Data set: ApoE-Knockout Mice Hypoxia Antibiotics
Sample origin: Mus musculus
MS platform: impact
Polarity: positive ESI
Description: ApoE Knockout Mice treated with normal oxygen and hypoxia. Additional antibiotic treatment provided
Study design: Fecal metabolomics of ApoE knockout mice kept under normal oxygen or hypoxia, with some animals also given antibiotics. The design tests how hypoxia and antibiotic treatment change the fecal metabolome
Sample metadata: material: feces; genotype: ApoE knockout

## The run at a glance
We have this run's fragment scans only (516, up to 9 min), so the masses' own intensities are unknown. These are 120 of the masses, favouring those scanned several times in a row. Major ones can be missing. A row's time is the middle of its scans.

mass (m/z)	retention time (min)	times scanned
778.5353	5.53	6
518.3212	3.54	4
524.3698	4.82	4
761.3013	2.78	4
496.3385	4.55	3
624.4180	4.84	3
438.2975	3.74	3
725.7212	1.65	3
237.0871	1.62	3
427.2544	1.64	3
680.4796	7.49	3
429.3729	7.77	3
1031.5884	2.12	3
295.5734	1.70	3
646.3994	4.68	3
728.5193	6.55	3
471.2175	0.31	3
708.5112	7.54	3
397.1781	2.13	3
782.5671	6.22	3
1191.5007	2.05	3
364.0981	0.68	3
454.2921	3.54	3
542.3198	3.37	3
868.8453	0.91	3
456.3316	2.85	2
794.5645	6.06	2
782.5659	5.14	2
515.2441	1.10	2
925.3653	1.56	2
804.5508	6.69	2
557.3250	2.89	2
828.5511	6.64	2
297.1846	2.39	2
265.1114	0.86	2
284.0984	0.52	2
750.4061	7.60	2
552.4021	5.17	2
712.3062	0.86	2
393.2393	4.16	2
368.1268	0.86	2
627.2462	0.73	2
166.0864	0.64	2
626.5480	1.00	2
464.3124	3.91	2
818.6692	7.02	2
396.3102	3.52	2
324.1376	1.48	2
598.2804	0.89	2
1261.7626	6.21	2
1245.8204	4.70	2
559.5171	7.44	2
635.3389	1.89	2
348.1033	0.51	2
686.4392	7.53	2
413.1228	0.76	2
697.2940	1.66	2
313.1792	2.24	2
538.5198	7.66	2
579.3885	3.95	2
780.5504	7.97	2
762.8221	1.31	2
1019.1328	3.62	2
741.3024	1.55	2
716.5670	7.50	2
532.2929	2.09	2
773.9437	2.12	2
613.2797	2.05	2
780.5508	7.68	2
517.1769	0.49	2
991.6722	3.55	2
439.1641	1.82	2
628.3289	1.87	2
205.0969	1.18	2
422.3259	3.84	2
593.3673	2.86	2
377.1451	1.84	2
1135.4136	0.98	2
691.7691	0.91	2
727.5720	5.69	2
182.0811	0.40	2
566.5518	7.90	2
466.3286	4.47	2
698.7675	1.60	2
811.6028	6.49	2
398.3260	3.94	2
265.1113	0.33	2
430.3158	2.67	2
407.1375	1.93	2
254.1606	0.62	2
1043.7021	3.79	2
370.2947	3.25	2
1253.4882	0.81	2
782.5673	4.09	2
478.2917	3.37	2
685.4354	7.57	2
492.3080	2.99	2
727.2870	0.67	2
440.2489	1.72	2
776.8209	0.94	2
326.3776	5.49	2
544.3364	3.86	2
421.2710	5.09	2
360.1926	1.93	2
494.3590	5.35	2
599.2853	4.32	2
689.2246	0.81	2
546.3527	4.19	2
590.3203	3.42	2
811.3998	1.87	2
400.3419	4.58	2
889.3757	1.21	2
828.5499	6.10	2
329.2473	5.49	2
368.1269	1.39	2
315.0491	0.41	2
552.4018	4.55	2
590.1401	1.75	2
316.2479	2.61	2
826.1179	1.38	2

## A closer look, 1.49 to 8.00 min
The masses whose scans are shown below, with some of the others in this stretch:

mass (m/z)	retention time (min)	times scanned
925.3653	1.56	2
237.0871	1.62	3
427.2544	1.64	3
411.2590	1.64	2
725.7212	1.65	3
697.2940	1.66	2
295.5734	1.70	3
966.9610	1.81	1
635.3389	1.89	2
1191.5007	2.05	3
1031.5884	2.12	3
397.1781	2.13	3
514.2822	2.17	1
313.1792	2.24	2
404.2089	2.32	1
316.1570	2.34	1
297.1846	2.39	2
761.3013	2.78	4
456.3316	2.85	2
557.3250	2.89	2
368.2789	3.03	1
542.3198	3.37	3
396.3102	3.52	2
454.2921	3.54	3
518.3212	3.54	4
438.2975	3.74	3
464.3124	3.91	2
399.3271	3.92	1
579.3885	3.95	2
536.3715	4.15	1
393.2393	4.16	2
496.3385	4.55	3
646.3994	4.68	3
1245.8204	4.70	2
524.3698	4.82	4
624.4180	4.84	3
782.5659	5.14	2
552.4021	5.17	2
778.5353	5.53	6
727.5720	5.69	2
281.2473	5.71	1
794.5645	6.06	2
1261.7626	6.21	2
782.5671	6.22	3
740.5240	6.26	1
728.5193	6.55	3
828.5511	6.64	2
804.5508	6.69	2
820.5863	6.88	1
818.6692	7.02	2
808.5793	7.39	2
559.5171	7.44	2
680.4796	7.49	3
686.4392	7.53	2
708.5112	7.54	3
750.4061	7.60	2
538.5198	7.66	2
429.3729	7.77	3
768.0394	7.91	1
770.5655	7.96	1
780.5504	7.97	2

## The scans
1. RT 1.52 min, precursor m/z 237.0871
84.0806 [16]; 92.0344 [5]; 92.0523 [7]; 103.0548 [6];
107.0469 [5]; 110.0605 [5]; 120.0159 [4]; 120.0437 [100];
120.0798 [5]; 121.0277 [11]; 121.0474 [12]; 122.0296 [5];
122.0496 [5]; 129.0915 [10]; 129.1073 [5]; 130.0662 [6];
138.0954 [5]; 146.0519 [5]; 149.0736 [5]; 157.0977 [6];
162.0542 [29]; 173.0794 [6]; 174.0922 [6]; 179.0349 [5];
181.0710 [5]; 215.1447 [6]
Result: [M+H]+ of C11H12N2O4; best candidate, uncertain: 2-[(4-acetamidobenzoyl)amino]acetic acid, CC(=O)Nc1ccc(C(=O)NCC(=O)O)cc1. A better scan would help confirm this.
Ranked candidates for C11H12N2O4 [M+H]+: 2-[(4-acetamidobenzoyl)amino]acetic acid, CC(=O)Nc1ccc(C(=O)NCC(=O)O)cc1 (68%); none of these (32%)
Assigned peaks: 84.0806 C5H10N+; 92.0344 C2H6NO3+; 103.0548 C8H7+; 110.0605 C6H8NO+; 120.0437 C7H6NO+; 120.0798 C8H10N+; 121.0277 C7H5O2+; 162.0542 C9H8NO2+ (loss of C2H5NO2)

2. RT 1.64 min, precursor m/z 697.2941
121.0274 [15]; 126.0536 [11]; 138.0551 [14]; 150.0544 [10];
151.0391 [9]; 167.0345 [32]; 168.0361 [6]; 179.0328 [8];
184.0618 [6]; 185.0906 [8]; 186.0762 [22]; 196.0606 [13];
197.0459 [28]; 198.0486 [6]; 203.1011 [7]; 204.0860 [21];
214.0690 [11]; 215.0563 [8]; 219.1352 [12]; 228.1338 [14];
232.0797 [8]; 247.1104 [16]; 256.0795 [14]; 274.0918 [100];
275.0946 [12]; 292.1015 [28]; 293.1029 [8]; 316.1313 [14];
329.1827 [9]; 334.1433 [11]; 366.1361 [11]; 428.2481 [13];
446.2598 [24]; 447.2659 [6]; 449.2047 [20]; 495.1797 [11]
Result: Small ions: 138.0551 C7H8NO2+.

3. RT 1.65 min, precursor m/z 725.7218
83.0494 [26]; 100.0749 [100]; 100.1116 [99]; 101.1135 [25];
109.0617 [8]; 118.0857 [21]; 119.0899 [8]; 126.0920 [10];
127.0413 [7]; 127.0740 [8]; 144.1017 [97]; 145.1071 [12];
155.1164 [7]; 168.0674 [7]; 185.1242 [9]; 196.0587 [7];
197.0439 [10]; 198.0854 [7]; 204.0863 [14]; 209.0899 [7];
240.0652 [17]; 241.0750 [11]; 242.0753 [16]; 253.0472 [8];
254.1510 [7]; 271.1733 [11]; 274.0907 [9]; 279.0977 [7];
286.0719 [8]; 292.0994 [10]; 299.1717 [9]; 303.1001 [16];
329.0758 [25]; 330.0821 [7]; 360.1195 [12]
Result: Small ions: 144.1017 C7H14NO2+, 118.0857 C5H12NO2+, 100.1116 C6H14N+, 83.0494 C5H7O+.

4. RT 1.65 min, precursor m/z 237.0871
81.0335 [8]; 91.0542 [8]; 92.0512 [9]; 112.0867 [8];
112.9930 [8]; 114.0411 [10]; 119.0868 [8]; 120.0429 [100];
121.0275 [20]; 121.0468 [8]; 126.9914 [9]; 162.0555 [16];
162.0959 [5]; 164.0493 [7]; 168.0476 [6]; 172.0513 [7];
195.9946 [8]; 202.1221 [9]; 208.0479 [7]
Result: Composition C11H13N2O4+; not identified further. A better scan would help confirm this.

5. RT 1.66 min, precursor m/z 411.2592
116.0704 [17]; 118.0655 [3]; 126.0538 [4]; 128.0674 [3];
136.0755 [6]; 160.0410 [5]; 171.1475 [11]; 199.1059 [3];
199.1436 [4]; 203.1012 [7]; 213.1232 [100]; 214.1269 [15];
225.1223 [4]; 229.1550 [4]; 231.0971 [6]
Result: Tentatively CC(C)C(N)C(=O)NC(C(=O)N1CCCC1C(=O)N1CCCC1C(=O)O)C(C)C or a related isomer (C20H34N4O5, [M+H]+).
Assigned peaks: 116.0704 C5H10NO2+; 126.0538 C6H8NO2+; 136.0755 C8H10NO+; 199.1436 C10H19N2O2+; 203.1012 C8H15N2O4+; 213.1232 C10H17N2O3+; 225.1223 C11H17N2O3+; 231.0971 C9H15N2O5+

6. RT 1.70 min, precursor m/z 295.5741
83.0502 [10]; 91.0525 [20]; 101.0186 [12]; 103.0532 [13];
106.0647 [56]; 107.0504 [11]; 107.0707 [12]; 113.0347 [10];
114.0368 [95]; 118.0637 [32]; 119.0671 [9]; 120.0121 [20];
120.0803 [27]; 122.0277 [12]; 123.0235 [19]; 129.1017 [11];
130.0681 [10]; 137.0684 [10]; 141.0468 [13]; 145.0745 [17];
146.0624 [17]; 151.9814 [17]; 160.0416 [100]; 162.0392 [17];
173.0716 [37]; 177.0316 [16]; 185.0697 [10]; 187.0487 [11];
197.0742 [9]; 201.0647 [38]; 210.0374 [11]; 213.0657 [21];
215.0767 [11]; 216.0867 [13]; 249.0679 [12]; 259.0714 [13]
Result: Unassigned.

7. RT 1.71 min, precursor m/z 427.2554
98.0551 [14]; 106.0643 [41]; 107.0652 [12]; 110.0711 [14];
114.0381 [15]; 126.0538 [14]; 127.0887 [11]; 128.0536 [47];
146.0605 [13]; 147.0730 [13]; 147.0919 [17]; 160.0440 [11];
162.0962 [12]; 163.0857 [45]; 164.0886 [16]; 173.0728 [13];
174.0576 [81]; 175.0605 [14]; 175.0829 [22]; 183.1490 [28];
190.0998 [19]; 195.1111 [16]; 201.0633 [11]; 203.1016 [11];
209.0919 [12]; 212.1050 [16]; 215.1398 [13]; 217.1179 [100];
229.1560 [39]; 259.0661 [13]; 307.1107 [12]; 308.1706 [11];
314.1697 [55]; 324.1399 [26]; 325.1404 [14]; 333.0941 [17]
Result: Ion formula probably C20H35N4O6+. A better scan would help confirm this.
Assigned peaks: 106.0643 C7H8N+; 110.0711 C5H8N3+; 126.0538 C6H8NO2+; 146.0605 C9H8NO+; 147.0919 C9H11N2+; 163.0857 C9H11N2O+; 175.0829 C5H11N4O3+; 183.1490 C10H19N2O+; 201.0633 C8H11NO5+•; 203.1016 C8H15N2O4+; 209.0919 C10H13N2O3+; 217.1179 C9H17N2O4+; 229.1560 C14H19N3+•; 259.0661 C8H11N4O6+; 314.1697 C14H24N3O5+; 325.1404 C15H21N2O6+

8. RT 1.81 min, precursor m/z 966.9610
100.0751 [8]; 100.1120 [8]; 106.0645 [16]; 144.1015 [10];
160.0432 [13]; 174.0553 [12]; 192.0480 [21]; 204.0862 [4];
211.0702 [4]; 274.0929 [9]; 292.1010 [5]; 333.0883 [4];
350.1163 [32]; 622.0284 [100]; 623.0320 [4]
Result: Small ions: 144.1015 C7H14NO2+, 106.0645 C7H8N+, 100.1120 C6H14N+.

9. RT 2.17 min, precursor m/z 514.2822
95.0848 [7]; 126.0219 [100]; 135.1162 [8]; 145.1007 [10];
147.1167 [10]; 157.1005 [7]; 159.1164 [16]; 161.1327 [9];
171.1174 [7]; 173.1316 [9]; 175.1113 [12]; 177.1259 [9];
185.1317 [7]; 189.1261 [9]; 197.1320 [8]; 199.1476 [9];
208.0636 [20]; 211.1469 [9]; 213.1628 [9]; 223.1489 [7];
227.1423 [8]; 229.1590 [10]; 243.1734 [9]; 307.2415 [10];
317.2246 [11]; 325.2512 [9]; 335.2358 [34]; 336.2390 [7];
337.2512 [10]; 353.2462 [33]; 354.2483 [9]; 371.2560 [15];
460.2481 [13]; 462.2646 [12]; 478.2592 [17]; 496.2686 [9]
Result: Likely formula C26H43NO7S ([M+H]+, ion C26H44NO7S+). Class: Steroids and steroid derivatives.
Ranked candidates for C26H43NO7S [M+H]+: 7-oxo-taurodeoxycholate, CC(CCC(=O)NCCS(=O)(=O)O)C1CCC2C3C(=O)CC4CC(O)CCC4(C)C3CC(O)C12C (7%); CC(CCC(=O)NCCS(=O)(=O)O)C1CCC2C3C(=O)C(O)C4CC(O)CCC4(C)C3CCC12C (in silico) (6%); none of these (87%)
Assigned peaks: 95.0848 C7H11+; 126.0219 C2H8NO3S+; 135.1162 C10H15+; 145.1007 C11H13+; 147.1167 C11H15+; 157.1005 C12H13+; 159.1164 C12H15+; 161.1327 C12H17+; 171.1174 C13H15+; 173.1316 C13H17+; 175.1113 C12H15O+; 185.1317 C14H17+; 189.1261 C13H17O+; 197.1320 C15H17+; 199.1476 C15H19+; 208.0636 C7H14NO4S+; 211.1469 C16H19+; 213.1628 C16H21+; 227.1423 C16H19O+; 229.1590 C16H21O+; 243.1734 C17H23O+; 307.2415 C23H31+; 317.2246 C24H29+; 325.2512 C23H33O+; 335.2358 C24H31O+; 337.2512 C24H33O+; 353.2462 C24H33O2+; 371.2560 C24H35O3+; 460.2481 C23H40O7S+•; 478.2592 C26H40NO5S+ (loss of 2 H2O)

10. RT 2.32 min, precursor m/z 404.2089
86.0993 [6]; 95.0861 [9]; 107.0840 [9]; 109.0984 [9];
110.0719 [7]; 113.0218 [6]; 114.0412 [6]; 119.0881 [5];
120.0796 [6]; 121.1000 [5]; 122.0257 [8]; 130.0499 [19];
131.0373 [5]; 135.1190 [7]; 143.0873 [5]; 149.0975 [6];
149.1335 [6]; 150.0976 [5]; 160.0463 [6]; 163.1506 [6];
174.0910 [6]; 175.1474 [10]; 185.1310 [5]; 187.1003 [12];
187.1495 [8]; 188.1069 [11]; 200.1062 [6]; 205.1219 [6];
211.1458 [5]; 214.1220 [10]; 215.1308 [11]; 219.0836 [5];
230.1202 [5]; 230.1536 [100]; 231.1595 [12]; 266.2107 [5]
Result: Ion formula probably C19H34NO6S+. A better scan would help confirm this.

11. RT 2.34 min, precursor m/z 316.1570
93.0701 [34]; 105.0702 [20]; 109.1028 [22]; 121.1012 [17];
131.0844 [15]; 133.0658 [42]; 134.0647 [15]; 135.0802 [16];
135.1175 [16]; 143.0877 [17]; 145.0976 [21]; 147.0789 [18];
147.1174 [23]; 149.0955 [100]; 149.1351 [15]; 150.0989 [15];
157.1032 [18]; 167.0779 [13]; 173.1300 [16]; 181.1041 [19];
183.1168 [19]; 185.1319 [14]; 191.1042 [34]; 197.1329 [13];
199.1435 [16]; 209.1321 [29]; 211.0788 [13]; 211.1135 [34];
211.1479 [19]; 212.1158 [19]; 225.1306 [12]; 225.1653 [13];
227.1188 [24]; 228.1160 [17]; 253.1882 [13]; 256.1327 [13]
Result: Ion formula probably C15H26NO4S+.

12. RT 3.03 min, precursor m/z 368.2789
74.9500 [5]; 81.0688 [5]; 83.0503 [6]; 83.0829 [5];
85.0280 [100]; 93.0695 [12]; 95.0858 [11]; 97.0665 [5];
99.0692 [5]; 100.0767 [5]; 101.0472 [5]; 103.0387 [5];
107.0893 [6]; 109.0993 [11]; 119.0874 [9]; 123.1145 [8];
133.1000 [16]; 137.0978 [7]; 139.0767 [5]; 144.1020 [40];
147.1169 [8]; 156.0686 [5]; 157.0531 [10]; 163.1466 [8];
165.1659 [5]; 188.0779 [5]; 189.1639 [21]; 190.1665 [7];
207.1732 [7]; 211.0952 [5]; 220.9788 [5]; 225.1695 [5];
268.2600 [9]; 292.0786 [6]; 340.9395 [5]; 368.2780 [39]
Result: Composition C21H38NO4+; not identified further. A better scan would help confirm this.
Assigned peaks: 81.0688 C6H9+; 85.0280 C4H5O2+; 93.0695 C7H9+; 95.0858 C7H11+; 103.0387 C4H7O3+; 133.1000 C10H13+; 144.1020 C7H14NO2+; 147.1169 C11H15+; 189.1639 C14H21+; 207.1732 C14H23O+; 211.0952 C11H15O4+; 368.2780 precursor

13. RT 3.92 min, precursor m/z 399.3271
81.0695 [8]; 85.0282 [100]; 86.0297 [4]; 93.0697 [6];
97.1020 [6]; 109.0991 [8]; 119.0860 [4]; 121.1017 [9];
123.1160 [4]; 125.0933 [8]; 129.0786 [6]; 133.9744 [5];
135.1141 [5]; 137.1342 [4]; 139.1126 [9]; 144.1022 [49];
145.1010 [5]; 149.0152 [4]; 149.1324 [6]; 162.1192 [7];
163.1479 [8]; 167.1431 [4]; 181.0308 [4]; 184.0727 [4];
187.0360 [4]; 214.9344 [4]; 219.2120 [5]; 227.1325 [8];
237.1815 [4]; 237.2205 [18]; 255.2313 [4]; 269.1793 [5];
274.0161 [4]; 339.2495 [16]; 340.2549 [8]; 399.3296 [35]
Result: Ion formula probably C23H44NO4+. Class: Fatty Acyls. What was isolated is the M+1 isotope of that ion.

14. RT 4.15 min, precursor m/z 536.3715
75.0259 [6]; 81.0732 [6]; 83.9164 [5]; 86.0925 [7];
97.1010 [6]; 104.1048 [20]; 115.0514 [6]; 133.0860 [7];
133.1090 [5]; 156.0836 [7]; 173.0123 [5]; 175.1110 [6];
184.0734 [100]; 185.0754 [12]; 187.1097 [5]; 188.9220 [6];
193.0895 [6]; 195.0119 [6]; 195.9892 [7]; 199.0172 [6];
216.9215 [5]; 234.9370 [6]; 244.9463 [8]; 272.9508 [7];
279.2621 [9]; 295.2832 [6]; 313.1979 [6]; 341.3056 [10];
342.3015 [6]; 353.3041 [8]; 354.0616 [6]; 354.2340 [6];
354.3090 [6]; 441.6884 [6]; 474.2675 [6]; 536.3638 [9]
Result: Likely formula C27H54NO7P ([M+H]+, ion C27H55NO7P+). Class: Glycerophospholipids.
Assigned peaks: 97.1010 C7H13+; 175.1110 C12H15O+; 184.0734 C5H15NO4P+; 341.3056 C21H41O3+; 353.3041 C22H41O3+; 536.3638 precursor

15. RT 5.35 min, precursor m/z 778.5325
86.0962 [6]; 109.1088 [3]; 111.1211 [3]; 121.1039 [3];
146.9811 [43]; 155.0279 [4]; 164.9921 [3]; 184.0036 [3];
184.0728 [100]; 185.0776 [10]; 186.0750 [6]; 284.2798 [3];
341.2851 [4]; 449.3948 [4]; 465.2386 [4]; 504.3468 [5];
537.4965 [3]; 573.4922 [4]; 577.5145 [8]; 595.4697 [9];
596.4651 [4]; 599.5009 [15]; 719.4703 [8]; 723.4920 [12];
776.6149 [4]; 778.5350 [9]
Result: Likely formula C44H76NO8P ([M+H]+, ion C44H77NO8P+).
Assigned peaks: 86.0962 C5H12N+; 184.0728 C5H15NO4P+; 465.2386 C25H38O6P+; 599.5009 C39H67O4+; 723.4920 C41H72O8P+ (loss of C3H5N); 778.5350 precursor

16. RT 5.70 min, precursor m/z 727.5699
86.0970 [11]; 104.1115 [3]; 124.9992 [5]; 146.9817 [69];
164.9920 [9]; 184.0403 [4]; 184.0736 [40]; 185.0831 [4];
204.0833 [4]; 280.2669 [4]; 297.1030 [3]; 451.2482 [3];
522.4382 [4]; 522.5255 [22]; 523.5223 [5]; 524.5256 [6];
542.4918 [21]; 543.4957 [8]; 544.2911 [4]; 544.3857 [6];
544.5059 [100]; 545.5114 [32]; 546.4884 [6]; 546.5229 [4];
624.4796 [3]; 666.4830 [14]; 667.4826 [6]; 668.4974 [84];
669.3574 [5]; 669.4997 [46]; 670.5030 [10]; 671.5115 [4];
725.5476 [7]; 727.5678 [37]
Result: Likely formula C39H81N2O6P ([M+Na]+, ion C39H81N2NaO6P+).
Assigned peaks: 86.0970 C5H12N+; 146.9817 C2H5NaO4P+; 522.5255 C34H68NO2+; 668.4974 C36H72NNaO6P+ (loss of C3H9N); 671.5115 C35H73N2NaO6P+ (loss of C4H8); 727.5678 precursor

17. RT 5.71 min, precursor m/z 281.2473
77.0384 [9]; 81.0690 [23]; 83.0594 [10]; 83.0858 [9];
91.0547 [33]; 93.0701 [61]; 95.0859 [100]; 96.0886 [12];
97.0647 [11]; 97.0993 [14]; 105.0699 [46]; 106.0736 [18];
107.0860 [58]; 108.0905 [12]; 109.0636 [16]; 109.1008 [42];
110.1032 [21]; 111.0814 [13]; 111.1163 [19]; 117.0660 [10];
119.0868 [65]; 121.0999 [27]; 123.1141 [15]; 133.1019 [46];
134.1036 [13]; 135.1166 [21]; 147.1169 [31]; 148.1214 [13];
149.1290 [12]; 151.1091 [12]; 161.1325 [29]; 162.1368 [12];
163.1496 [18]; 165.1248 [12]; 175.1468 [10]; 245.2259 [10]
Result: A weak lead: FA 18:2, C18H32O2, [M+H]+.
Assigned peaks: 77.0384 C6H5+; 81.0690 C6H9+; 83.0858 C6H11+; 91.0547 C7H7+; 93.0701 C7H9+; 95.0859 C7H11+; 97.0647 C6H9O+; 105.0699 C8H9+; 107.0860 C8H11+; 109.0636 C7H9O+; 109.1008 C8H13+; 111.1163 C8H15+; 135.1166 C10H15+; 147.1169 C11H15+; 245.2259 C18H29+ (loss of 2 H2O)

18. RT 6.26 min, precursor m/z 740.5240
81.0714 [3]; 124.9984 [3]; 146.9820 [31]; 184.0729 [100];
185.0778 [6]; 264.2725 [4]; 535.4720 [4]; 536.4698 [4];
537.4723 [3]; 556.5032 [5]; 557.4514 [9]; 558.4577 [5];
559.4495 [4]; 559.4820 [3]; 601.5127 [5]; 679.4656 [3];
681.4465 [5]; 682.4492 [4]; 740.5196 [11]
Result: Ion formula probably C41H75NO8P+.
Assigned peaks: 184.0729 C5H15NO4P+; 535.4720 C34H63O4+; 681.4465 C38H66O8P+ (loss of C3H9N); 740.5196 precursor

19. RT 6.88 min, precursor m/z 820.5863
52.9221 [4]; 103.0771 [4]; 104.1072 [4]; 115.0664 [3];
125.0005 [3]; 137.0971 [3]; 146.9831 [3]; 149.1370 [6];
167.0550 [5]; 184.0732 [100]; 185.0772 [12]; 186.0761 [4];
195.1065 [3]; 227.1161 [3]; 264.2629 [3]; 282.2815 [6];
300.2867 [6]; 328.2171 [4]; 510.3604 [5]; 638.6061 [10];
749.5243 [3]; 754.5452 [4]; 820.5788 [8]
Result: Ion formula probably C47H83NO8P+.
Assigned peaks: 104.1072 C5H14NO+; 184.0732 C5H15NO4P+; 820.5788 precursor

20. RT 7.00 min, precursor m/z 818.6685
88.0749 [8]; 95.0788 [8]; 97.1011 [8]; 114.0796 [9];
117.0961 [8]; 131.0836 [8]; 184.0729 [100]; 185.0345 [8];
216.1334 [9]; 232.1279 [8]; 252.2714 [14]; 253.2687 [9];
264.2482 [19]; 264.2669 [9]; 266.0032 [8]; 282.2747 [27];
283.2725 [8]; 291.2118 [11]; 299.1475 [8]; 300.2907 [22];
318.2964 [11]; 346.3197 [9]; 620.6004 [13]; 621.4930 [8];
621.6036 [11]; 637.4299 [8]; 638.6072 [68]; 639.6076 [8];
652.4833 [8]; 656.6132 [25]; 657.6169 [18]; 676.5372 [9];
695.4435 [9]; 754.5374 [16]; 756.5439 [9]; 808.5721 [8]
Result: Losses from the precursor: C6H10O5 to 656.6132, C6H12O6 to 638.6072. Small ions: 97.1011 C7H13+, 88.0749 C4H10NO+.

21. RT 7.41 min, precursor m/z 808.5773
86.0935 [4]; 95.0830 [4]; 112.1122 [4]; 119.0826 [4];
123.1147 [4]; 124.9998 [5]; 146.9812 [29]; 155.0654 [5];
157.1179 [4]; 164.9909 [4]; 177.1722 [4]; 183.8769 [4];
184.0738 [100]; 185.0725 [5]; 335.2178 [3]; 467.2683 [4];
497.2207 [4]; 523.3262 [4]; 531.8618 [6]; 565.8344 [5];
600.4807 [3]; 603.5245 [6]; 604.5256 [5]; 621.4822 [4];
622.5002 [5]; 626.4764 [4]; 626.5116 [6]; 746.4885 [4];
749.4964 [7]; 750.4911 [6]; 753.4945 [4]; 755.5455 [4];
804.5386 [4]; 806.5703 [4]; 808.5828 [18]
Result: Ion formula probably C44H84NNaO8P+. A better scan would help confirm this.
Assigned peaks: 112.1122 C7H14N+; 146.9812 C2H5NaO4P+; 808.5828 precursor

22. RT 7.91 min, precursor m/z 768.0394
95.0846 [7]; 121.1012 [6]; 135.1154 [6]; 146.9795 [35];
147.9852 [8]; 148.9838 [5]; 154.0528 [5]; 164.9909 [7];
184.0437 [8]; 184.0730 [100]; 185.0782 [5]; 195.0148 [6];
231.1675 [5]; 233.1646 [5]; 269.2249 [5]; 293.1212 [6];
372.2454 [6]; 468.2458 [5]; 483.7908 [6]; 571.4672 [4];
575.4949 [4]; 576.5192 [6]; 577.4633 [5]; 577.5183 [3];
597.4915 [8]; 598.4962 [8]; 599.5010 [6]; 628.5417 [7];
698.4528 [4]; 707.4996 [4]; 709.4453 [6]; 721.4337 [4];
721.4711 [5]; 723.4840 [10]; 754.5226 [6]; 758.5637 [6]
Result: Small ions: 121.1012 C9H13+, 95.0846 C7H11+.

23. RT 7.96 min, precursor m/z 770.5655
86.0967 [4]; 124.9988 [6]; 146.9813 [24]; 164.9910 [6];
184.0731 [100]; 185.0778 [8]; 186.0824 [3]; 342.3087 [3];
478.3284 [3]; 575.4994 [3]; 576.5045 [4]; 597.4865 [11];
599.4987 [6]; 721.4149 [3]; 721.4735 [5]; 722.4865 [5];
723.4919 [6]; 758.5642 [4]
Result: Likely formula C43H80NO8P ([M+H]+, ion C43H81NO8P+).
Assigned peaks: 124.9988 C2H6O4P+; 184.0731 C5H15NO4P+

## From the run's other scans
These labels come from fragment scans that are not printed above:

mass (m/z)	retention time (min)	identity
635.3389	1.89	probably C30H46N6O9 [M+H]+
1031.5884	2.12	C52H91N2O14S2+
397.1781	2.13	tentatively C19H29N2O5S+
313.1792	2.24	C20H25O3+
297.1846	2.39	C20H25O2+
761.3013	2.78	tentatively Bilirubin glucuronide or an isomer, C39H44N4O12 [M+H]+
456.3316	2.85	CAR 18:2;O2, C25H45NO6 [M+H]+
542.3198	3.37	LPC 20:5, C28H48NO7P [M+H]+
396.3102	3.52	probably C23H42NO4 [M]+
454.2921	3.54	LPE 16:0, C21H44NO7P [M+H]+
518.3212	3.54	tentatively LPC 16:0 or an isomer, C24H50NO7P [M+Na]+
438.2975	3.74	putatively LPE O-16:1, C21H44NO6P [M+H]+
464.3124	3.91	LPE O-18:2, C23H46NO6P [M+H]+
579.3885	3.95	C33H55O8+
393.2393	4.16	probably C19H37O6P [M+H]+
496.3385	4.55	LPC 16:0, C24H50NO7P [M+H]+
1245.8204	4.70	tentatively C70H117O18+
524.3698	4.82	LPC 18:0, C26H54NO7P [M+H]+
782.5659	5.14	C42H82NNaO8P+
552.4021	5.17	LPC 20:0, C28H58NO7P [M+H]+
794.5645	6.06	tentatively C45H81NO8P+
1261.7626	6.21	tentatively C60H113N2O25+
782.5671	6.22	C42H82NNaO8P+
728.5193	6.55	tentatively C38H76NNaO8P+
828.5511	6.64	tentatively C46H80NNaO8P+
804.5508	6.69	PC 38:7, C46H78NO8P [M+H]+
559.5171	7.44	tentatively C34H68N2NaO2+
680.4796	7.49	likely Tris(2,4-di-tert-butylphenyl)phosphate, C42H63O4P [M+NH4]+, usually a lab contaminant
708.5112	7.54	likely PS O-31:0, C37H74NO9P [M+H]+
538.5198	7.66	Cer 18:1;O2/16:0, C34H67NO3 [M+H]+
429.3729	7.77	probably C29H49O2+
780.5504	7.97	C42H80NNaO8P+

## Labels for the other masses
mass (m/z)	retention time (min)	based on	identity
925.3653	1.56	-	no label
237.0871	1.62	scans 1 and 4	tentatively 2-[(4-acetamidobenzoyl)amino]acetic acid, C11H12N2O4 [M+H]+
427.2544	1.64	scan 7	tentatively C20H35N4O6+
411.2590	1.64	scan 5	tentatively CC(C)C(N)C(=O)NC(C(=O)N1CCCC1C(=O)N1CCCC1C(=O)O)C(C)C or an isomer, C20H34N4O5 [M+H]+
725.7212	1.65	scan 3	no label
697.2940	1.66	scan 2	no label
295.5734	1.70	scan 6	no label
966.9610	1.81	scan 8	no label
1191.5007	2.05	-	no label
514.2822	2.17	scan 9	probably C26H43NO7S [M+H]+
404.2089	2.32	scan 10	tentatively C19H34NO6S+
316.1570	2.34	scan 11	tentatively C15H26NO4S+
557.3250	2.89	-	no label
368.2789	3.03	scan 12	probably C21H38NO4+
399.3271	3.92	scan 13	perhaps an isotope peak of C23H44NO4+
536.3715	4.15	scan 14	probably C27H54NO7P [M+H]+
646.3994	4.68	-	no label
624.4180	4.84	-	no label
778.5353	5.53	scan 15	probably C44H76NO8P [M+H]+
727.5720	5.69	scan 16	probably C39H81N2O6P [M+Na]+
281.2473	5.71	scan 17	tentatively FA 18:2, C18H32O2 [M+H]+
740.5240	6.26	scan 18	tentatively C41H75NO8P+
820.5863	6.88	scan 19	tentatively C47H83NO8P+
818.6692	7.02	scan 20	no label
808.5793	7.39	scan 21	tentatively C44H84NNaO8P+
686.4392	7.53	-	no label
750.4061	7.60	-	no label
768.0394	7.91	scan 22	no label
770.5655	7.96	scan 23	probably C43H80NO8P [M+H]+